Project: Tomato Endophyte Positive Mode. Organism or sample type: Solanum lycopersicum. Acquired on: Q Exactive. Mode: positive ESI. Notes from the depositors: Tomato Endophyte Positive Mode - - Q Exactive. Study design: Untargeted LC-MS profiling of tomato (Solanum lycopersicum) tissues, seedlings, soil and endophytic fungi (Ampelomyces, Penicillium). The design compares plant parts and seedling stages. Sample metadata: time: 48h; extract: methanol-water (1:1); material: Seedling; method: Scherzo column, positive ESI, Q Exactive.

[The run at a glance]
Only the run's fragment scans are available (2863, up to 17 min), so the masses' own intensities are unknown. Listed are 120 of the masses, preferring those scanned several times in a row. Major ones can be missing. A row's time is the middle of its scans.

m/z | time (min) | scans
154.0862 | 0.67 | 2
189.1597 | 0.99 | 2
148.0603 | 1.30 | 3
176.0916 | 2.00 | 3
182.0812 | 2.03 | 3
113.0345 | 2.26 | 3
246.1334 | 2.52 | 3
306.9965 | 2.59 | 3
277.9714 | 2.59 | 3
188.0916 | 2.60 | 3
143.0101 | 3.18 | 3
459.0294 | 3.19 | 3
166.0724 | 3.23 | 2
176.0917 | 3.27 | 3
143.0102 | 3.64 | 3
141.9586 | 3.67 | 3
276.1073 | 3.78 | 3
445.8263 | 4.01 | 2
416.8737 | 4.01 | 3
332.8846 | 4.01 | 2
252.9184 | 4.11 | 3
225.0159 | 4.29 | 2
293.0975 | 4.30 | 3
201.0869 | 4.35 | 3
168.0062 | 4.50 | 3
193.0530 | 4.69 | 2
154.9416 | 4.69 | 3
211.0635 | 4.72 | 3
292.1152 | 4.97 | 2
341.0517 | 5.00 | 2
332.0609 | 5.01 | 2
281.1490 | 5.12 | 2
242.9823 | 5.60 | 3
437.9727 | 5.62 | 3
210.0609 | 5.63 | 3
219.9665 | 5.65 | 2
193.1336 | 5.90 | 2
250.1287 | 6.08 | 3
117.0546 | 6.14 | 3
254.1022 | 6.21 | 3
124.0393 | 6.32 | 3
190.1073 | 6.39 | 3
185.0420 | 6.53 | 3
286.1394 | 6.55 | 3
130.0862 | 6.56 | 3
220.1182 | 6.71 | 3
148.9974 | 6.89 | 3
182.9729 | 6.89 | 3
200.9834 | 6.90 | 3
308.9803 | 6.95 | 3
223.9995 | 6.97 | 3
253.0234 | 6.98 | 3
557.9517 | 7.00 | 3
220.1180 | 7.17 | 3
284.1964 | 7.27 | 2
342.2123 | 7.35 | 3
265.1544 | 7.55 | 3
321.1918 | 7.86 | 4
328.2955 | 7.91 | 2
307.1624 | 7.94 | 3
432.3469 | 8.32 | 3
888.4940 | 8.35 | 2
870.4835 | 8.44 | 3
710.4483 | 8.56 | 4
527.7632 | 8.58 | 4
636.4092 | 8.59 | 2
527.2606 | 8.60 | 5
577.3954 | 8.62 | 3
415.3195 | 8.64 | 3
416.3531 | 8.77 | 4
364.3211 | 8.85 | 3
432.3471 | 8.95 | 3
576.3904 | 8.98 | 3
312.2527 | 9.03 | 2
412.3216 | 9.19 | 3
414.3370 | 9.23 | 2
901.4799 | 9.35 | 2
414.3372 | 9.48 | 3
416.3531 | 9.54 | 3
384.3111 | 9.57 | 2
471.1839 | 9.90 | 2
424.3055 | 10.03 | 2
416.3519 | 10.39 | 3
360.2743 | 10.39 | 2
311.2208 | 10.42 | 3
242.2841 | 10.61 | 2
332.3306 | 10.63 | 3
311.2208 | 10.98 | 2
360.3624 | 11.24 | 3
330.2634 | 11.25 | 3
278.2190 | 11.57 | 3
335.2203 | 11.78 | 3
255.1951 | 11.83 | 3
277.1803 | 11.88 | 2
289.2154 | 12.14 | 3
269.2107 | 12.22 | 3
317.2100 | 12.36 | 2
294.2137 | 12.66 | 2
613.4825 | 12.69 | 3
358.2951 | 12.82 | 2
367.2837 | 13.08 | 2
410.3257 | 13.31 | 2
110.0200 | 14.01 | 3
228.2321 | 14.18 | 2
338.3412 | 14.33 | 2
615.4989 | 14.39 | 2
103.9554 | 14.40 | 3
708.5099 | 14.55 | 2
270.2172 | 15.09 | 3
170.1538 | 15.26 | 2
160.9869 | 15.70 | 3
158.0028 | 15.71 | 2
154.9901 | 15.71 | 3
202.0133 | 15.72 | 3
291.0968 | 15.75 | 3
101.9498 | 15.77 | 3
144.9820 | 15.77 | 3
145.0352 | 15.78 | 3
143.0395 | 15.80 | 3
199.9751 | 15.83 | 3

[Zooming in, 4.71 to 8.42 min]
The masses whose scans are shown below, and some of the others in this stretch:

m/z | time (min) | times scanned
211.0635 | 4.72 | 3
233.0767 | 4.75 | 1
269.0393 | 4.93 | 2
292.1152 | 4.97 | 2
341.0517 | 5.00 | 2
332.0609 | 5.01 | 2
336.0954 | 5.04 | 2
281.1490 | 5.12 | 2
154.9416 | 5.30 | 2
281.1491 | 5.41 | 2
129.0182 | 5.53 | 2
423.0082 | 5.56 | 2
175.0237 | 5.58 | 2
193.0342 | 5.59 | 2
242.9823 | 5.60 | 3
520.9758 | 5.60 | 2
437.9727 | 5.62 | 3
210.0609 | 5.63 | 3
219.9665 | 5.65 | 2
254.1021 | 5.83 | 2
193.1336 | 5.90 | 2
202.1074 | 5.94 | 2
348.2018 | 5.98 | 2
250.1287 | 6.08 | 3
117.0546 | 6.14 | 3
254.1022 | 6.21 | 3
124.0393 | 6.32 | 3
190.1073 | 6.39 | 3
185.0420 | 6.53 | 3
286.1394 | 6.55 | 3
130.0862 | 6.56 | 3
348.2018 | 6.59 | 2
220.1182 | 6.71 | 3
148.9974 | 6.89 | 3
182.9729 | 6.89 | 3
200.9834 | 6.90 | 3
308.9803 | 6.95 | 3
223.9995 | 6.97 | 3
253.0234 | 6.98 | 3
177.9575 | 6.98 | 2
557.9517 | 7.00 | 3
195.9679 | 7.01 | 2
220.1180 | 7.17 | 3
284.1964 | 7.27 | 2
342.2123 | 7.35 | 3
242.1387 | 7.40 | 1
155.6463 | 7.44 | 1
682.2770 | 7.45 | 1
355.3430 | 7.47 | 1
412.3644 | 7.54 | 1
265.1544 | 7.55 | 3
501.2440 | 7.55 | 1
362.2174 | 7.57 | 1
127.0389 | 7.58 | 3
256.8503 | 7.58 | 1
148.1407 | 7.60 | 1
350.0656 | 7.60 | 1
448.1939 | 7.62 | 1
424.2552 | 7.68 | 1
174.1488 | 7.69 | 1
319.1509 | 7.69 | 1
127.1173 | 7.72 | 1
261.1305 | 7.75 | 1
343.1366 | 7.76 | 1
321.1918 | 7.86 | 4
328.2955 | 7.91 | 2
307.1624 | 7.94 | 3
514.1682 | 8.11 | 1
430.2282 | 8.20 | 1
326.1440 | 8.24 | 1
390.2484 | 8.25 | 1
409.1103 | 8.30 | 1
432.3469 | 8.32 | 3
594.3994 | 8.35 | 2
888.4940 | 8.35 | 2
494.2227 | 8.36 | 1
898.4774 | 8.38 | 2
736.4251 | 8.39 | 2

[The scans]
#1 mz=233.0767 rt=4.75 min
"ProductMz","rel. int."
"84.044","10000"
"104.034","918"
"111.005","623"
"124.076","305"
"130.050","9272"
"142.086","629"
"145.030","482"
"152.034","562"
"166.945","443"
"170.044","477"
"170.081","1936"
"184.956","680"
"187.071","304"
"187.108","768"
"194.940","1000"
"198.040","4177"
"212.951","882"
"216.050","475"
Ion C8H13N2O6+, likely [M+H]+ of C8H12N2O6; structure open. Likely class: Carboxylic acids and derivatives.
Peaks:
84.044 C4H6NO+
104.034 C3H6NO3+
130.050 C5H8NO3+
142.086 C7H12NO2+ (loss of CHNO4)
152.034 C7H6NO3+
170.044 C7H8NO4+ (loss of CH5NO2)
198.040 C8H8NO5+ (loss of H2O + NH3)
216.050 C8H10NO6+ (loss of NH3)
Chance of each structure for C8H12N2O6 [M+H]+:
5-amino-2-[(2-carboxyacetyl)amino]-5-oxopentanoic acid, NC(=O)CCC(NC(=O)CC(=O)O)C(=O)O (in silico), p=0.19
other, p=0.81

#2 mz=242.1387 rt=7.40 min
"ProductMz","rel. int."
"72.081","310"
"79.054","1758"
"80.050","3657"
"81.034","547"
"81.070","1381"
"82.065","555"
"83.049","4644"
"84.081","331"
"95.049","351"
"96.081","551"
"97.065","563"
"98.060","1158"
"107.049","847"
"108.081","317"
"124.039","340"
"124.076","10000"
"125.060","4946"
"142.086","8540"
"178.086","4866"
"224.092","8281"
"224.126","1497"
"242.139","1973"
Ion C12H20NO4+, likely [M+H]+ of C12H19NO4; structure open.
Peaks:
79.054 C6H7+
80.050 C5H6N+
81.034 C5H5O+
81.070 C6H9+
82.065 C5H8N+
83.049 C5H7O+
96.081 C6H10N+
97.065 C6H9O+
98.060 C5H8NO+
107.049 C7H7O+
124.076 C7H10NO+
125.060 C7H9O2+
142.086 C7H12NO2+
178.086 C10H12NO2+
242.139 precursor

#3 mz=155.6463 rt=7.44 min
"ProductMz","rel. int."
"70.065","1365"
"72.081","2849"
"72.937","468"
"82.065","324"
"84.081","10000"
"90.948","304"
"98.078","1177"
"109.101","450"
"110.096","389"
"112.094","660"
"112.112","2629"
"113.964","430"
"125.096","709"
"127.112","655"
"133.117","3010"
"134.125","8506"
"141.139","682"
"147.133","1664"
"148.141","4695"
No annotation.

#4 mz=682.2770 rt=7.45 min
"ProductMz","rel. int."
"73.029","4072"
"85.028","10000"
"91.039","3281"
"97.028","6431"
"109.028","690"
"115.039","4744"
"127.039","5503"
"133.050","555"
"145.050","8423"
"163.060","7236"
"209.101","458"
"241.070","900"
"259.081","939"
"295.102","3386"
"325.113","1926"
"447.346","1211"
By mass alone: 133.050 C5H9O4+, 127.039 C6H7O3+, 115.039 C5H7O3+, 109.028 C6H5O2+, 97.028 C5H5O2+, 91.039 C3H7O3+, 85.028 C4H5O2+, 73.029 C3H5O2+.

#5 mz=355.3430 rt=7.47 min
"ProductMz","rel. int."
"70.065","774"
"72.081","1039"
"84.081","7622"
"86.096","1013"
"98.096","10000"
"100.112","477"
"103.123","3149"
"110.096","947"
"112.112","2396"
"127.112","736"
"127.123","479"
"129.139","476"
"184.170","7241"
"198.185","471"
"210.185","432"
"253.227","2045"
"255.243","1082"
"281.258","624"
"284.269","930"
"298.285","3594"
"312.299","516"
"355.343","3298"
Tentative composition C20H43N4O+.
Peaks:
70.065 C4H8N+
72.081 C4H10N+
84.081 C5H10N+
86.096 C5H12N+
98.096 C6H12N+
100.112 C6H14N+
103.123 C5H15N2+
110.096 C7H12N+
112.112 C7H14N+
127.112 C8H15O+
127.123 C7H15N2+
129.139 C7H17N2+
184.170 C11H22NO+
198.185 C12H24NO+
210.185 C13H24NO+
253.227 C15H29N2O+
255.243 C15H31N2O+
281.258 C17H33N2O+ (loss of C3H10N2)
284.269 C16H34N3O+ (loss of C4H9N)
298.285 C17H36N3O+ (loss of C3H7N)
355.343 precursor

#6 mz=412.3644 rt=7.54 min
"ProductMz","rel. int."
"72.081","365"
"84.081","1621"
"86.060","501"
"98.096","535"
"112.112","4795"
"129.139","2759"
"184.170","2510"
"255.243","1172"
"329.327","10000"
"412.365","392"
By mass alone: 129.139 C7H17N2+, 112.112 C7H14N+, 98.096 C6H12N+, 86.060 C4H8NO+, 84.081 C5H10N+. Possible markers: 84.081 (lysine or pipecolate immonium).

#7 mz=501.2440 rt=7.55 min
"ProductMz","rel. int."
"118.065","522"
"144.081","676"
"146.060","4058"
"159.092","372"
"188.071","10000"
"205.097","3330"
Candidate ion formulas, none certain: C23H37N2O10+, score 0.69. Under C23H37N2O10+: fragment formulas: 205.097 C11H13N2O2+, 188.071 C11H10NO2+, 146.060 C9H8NO+, 144.081 C10H10N+, 118.065 C8H8N+.

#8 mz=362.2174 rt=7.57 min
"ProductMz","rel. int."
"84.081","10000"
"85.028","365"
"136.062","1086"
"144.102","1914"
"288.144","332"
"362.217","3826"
By mass alone: 144.102 C7H14NO2+, 84.081 C5H10N+. Possible markers: 84.081 (lysine or pipecolate immonium). Candidate ion formulas, none certain: C17H32NO7+, score 0.83.

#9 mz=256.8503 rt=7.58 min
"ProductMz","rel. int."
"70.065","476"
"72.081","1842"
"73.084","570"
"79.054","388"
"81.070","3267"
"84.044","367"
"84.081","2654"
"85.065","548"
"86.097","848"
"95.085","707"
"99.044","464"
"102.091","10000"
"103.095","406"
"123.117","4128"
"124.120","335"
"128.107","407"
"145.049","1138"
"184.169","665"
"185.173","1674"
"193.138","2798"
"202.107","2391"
Unassigned.

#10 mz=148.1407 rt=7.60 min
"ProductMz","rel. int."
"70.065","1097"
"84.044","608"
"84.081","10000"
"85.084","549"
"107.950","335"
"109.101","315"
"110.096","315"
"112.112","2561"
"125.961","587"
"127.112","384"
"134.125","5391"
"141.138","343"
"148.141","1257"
No confident match or formula.

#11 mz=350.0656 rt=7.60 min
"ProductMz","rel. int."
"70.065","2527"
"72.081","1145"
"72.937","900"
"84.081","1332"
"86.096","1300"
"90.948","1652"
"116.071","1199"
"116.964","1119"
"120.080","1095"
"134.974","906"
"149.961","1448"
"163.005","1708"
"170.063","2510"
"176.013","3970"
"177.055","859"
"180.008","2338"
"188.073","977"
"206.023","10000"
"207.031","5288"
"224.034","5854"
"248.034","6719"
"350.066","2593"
Reads as iron adduct ion (FeC12H22O8+).

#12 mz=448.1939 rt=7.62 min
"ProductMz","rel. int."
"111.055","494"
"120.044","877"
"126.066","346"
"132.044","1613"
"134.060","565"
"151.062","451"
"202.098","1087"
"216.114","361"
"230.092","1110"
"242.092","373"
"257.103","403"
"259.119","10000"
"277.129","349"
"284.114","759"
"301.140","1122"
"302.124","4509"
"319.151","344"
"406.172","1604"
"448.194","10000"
Tentatively NC1=NC2NCC(CNc3ccc(C(=O)NC(CCC(=O)O)C(=O)O)cc3)NC2C(=O)N1 (C19H25N7O6, [M+H]+). Likely class: Carboxylic acids and derivatives.
Peaks:
111.055 C5H7N2O+
120.044 C7H6NO+
132.044 C8H6NO+
134.060 C8H8NO+
151.062 C6H7N4O+
202.098 C11H12N3O+
230.092 C12H12N3O2+
257.103 C13H13N4O2+
302.124 C14H16N5O3+
406.172 C18H24N5O6+ (loss of CH2N2)
448.194 precursor
Chance of each structure for C19H25N7O6 [M+H]+:
NC1=NC2NCC(CNc3ccc(C(=O)NC(CCC(=O)O)C(=O)O)cc3)NC2C(=O)N1, p=0.59
other, p=0.41

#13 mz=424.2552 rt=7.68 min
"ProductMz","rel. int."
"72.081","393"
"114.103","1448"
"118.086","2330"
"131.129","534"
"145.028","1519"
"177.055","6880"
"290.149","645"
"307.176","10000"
Tentative composition C20H34N5O5+. Another ion of the same compound would help confirm this.
Peaks:
114.103 C5H12N3+
118.086 C5H12NO2+
131.129 C5H15N4+
145.028 C9H5O2+
177.055 C10H9O3+
290.149 C15H20N3O3+
307.176 C15H23N4O3+

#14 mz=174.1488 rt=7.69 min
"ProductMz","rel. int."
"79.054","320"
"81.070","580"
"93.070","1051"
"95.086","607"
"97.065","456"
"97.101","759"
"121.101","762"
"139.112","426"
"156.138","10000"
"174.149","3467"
Tentatively 9-aminononanoic acid, NCCCCCCCCC(=O)O (C9H19NO2, [M+H]+).
Peaks:
81.070 C6H9+
93.070 C7H9+
95.086 C7H11+
97.065 C6H9O+
97.101 C7H13+ (loss of C2H7NO2)
121.101 C9H13+ (loss of 2 H2O + NH3)
139.112 C9H15O+ (loss of H2O + NH3)
156.138 C9H18NO+ (loss of H2O)
174.149 precursor
Chance of each structure for C9H19NO2 [M+H]+:
9-aminononanoic acid, NCCCCCCCCC(=O)O, p=0.66
other, p=0.34

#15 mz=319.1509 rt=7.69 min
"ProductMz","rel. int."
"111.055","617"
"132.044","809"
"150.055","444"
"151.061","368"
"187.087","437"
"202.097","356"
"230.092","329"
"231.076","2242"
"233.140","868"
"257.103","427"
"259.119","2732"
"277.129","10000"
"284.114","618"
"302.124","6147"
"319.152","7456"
Neutral losses: NH3 to 302.124. Candidate ion formulas, none certain: C14H19N6O3+, score 0.67; C13H23N2O7+, score 0.32. The first would be C14H18N6O3 as [M+H]+. Under C14H19N6O3+: peaks explained: 302.124 C14H16N5O3+, 284.114 C14H14N5O2+, 277.129 C13H17N4O3+, 259.119 C13H15N4O2+, 257.103 C13H13N4O2+, 233.140 C12H17N4O+, 231.076 C12H11N2O3+, 187.087 C11H11N2O+, 150.055 C8H8NO2+, 132.044 C8H6NO+, 111.055 C5H7N2O+.

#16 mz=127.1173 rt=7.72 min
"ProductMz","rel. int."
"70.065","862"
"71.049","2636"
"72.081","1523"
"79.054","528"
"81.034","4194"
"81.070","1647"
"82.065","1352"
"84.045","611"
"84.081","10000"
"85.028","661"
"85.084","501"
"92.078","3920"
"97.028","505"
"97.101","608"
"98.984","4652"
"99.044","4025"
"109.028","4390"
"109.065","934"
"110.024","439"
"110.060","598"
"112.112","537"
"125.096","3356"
Unknown.

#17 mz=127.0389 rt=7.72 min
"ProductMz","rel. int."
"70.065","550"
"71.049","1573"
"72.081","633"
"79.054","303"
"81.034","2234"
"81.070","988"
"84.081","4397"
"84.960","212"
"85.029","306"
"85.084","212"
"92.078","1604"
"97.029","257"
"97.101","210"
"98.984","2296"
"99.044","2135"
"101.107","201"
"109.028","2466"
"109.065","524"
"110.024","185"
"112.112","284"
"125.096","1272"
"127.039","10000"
Neutral losses: H2O to 109.028, CO to 99.044, CH2O2 to 81.034. By mass alone: 109.028 C6H5O2+, 99.044 C5H7O2+, 97.029 C5H5O2+, 85.029 C4H5O2+, 81.034 C5H5O+, 79.054 C6H7+, 71.049 C4H7O+.

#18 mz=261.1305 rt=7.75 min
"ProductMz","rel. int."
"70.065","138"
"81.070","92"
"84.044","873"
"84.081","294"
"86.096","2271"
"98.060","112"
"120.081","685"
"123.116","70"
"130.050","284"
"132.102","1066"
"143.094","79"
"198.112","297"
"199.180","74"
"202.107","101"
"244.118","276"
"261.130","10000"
By mass alone: 132.102 C6H14NO2+, 120.081 C8H10N+, 86.096 C5H12N+, 84.081 C5H10N+, 84.044 C4H6NO+, 70.065 C4H8N+. Possible markers: 120.081 (phenylalanine immonium), 86.096 (leucine or isoleucine immonium), 84.044 (glutamate or glutamine fragment).

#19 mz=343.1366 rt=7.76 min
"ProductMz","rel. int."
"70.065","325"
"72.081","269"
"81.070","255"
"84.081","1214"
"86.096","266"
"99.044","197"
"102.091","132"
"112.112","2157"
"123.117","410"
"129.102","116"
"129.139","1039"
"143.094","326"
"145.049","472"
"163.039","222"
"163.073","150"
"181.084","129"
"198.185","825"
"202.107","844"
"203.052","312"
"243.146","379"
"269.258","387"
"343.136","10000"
By mass alone: 129.139 C7H17N2+, 123.117 C9H15+, 112.112 C7H14N+, 102.091 C5H12NO+, 99.044 C5H7O2+, 86.096 C5H12N+, 84.081 C5H10N+, 81.070 C6H9+, 72.081 C4H10N+, 70.065 C4H8N+. Possible markers: 84.081 (lysine or pipecolate immonium), 70.065 (proline immonium).

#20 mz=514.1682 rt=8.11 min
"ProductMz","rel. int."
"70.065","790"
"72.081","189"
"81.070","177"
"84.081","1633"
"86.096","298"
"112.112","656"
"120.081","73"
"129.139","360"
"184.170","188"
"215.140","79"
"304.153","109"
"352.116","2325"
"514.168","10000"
Ion C24H29NNaO10+, likely [M+Na]+ of C24H29NO10; structure open. Another ion of the same compound would help confirm this.
Peaks:
70.065 C4H8N+
72.081 C4H10N+
81.070 C6H9+
84.081 C5H10N+
86.096 C5H12N+
112.112 C7H14N+
184.170 C11H22NO+
304.153 C15H23NNaO4+
352.116 C18H19NNaO5+
514.168 precursor

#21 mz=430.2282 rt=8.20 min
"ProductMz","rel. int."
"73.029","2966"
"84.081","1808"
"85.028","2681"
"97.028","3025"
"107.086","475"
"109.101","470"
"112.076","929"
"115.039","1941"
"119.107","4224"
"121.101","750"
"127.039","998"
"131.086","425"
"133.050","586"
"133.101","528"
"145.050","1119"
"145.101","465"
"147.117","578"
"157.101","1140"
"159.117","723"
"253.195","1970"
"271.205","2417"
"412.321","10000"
Ion C17H36NO11+, likely [M+NH4]+ of C17H32O11; structure open.
Peaks:
73.029 C3H5O2+
85.028 C4H5O2+
97.028 C5H5O2+
107.086 C8H11+
109.101 C8H13+
115.039 C5H7O3+
119.107 C6H15O2+
121.101 C9H13+
127.039 C6H7O3+
131.086 C10H11+
133.050 C5H9O4+
133.101 C10H13+
145.050 C6H9O4+
145.101 C11H13+
147.117 C11H15+
157.101 C12H13+
159.117 C12H15+

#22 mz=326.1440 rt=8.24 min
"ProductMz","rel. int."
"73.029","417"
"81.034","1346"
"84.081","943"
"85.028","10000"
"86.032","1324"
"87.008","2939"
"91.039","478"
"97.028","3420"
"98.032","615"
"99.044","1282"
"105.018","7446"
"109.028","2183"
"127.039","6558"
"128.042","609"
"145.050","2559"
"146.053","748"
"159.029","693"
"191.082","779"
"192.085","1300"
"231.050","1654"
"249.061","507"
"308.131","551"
Ion C12H24NO9+, likely [M+NH4]+ of C12H20O9; structure open.
Peaks:
73.029 C3H5O2+
81.034 C5H5O+
85.028 C4H5O2+
87.008 C3H3O3+
91.039 C3H7O3+
97.028 C5H5O2+
99.044 C5H7O2+
105.018 C3H5O4+
109.028 C6H5O2+
127.039 C6H7O3+
145.050 C6H9O4+
159.029 C6H7O5+
231.050 C9H11O7+
249.061 C9H13O8+
Chance of each structure for C12H20O9 [M+NH4]+:
CC(C)OC1OC(COC(=O)CC(=O)O)C(O)C(O)C1O (in silico), p=0.15
CCCOC1OC(COC(=O)CC(=O)O)C(O)C(O)C1O (in silico), p=0.07
other, p=0.78

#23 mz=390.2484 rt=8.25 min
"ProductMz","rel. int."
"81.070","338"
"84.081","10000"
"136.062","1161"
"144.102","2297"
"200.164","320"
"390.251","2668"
By mass alone: 144.102 C7H14NO2+, 84.081 C5H10N+. Possible markers: 84.081 (lysine or pipecolate immonium). Candidate ion formulas, none certain: C19H36NO7+, score 0.60.

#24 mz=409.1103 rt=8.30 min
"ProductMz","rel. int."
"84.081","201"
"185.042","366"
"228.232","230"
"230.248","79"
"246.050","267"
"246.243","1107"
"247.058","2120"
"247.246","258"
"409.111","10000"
Ion C17H22NaO10+, likely [M+Na]+ of C17H22O10; structure open. Likely class: Organooxygen compounds.
Peaks:
185.042 C6H10NaO5+
246.050 C11H11NaO5+•
247.058 C11H12NaO5+
409.111 precursor
Chance of each structure for C17H22O10 [M+Na]+:
Sinapic acid O-glucoside, COc1cc(C=CC(=O)O)cc(OC)c1OC1OC(CO)C(O)C(O)C1O, p=0.13
other, p=0.87

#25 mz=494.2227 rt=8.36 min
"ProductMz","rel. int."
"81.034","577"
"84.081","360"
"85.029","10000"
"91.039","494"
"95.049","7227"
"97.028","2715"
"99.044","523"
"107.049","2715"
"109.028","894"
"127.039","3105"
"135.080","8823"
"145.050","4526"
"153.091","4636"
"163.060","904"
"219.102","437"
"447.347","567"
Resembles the [M+NH4]+ spectrum of jasminoside R (CC1=C(C(=O)OC2OC(COC3OC(CO)C(O)C(O)C3O)C(O)C(O)C2O)C(C)(C)CC=C1, m/z 508.2389); the precursor differs by -CH2. (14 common, 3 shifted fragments) Ion C21H36NO12+, neutral C21H32O12. The formula is firmer than the structure.
Peaks:
81.034 C5H5O+
85.029 C4H5O2+
91.039 C3H7O3+
95.049 C6H7O+
97.028 C5H5O2+
99.044 C5H7O2+
107.049 C7H7O+
109.028 C6H5O2+
127.039 C6H7O3+
135.080 C9H11O+
145.050 C6H9O4+
153.091 C9H13O2+
163.060 C6H11O5+

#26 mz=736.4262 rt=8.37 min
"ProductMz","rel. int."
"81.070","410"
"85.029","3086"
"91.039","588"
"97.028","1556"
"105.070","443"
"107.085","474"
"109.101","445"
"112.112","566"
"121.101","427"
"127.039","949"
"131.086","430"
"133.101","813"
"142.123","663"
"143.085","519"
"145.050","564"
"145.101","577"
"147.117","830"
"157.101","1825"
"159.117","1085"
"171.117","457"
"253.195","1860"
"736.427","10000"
The ion is C39H62NO12+. Likely class: Steroids and steroid derivatives.
Peaks:
81.070 C6H9+
85.029 C4H5O2+
91.039 C3H7O3+
97.028 C5H5O2+
105.070 C8H9+
107.085 C8H11+
109.101 C8H13+
112.112 C7H14N+
121.101 C9H13+
127.039 C6H7O3+
131.086 C10H11+
133.101 C10H13+
142.123 C8H16NO+
143.085 C11H11+
145.050 C6H9O4+
145.101 C11H13+
147.117 C11H15+
157.101 C12H13+
159.117 C12H15+
171.117 C13H15+
253.195 C19H25+
736.427 precursor

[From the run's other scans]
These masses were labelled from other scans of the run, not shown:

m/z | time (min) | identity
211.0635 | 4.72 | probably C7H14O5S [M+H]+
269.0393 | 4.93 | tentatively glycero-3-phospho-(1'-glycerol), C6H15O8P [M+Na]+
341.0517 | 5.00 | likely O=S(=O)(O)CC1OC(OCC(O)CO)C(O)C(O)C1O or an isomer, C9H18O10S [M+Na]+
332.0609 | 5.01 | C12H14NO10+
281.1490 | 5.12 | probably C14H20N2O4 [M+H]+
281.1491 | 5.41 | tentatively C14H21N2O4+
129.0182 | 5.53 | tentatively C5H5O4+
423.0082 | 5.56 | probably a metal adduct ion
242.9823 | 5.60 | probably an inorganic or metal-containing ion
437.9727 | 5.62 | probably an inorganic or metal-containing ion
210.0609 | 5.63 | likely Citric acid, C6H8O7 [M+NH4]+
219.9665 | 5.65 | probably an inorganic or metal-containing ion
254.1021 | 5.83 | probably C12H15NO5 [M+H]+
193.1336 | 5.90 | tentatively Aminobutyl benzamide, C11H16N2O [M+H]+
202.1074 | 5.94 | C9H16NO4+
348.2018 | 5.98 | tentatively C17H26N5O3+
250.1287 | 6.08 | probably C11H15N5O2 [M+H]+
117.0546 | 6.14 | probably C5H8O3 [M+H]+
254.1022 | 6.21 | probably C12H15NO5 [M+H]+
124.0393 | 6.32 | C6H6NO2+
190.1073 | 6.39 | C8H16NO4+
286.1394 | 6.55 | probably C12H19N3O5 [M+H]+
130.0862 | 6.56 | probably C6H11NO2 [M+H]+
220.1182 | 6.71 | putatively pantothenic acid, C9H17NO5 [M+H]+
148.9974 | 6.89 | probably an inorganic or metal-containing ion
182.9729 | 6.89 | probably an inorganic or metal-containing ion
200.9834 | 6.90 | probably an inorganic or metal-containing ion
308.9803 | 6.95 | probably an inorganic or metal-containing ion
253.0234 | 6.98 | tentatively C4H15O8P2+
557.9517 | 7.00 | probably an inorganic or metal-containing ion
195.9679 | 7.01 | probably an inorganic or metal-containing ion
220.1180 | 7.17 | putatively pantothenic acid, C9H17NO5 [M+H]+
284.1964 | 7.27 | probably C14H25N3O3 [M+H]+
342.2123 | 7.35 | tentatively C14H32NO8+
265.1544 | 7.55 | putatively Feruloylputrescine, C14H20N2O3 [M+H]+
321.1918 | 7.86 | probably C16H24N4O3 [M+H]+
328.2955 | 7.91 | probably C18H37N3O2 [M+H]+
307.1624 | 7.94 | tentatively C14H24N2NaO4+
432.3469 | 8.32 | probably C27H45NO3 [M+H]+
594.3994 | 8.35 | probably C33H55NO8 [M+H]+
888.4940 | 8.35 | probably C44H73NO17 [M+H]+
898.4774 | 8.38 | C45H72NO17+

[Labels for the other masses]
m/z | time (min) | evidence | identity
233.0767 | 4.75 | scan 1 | probably C8H12N2O6 [M+H]+
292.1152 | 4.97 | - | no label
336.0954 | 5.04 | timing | probably [M+NH4]+ of the molecule that gives 341.0517 (likely O=S(=O)(O)CC1OC(OCC(O)CO)C(O)C(O)C1O or an isomer)
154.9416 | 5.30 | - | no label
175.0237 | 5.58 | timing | probably [M+H-H2O]+ of the molecule that gives 210.0609 (likely Citric acid)
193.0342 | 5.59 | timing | probably [M+H]+ of the molecule that gives 210.0609 (likely Citric acid)
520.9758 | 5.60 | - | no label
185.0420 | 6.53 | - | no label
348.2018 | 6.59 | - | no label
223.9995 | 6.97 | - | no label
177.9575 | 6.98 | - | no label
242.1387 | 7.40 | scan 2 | probably C12H19NO4 [M+H]+
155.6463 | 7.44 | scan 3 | no label
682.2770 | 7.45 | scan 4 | no label
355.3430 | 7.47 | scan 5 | tentatively C20H43N4O+
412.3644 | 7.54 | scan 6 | no label
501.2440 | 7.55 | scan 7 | no label
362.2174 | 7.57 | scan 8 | no label
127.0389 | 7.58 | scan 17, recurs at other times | no label (perhaps background, or a peak's tail)
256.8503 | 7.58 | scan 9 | no label
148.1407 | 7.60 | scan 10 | no label
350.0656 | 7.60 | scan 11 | probably an iron adduct ion
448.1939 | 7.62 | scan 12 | tentatively NC1=NC2NCC(CNc3ccc(C(=O)NC(CCC(=O)O)C(=O)O)cc3)NC2C(=O)N1, C19H25N7O6 [M+H]+
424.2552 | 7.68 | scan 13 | tentatively C20H34N5O5+
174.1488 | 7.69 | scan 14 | tentatively 9-aminononanoic acid, C9H19NO2 [M+H]+
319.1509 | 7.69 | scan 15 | no label
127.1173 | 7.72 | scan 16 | no label
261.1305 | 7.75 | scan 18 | no label
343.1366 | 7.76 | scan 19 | no label
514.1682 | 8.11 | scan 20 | probably C24H29NO10 [M+Na]+
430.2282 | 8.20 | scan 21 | probably C17H32O11 [M+NH4]+
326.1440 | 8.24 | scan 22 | probably C12H20O9 [M+NH4]+
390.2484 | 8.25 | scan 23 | no label
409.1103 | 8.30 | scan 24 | probably C17H22O10 [M+Na]+
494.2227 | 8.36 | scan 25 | probably C21H32O12 [M+NH4]+
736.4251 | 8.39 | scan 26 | C39H62NO12+

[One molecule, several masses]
- At 5.00 min, 2 masses probably come from one molecule, likely O=S(=O)(O)CC1OC(OCC(O)CO)C(O)C(O)C1O or an isomer (C9H18O10S): 341.0517 [M+Na]+ and 336.0954 [M+NH4]+.
- At 5.63 min, 3 masses probably come from one molecule, likely Citric acid (C6H8O7): 210.0609 [M+NH4]+, 193.0342 [M+H]+ and 175.0237 [M+H-H2O]+.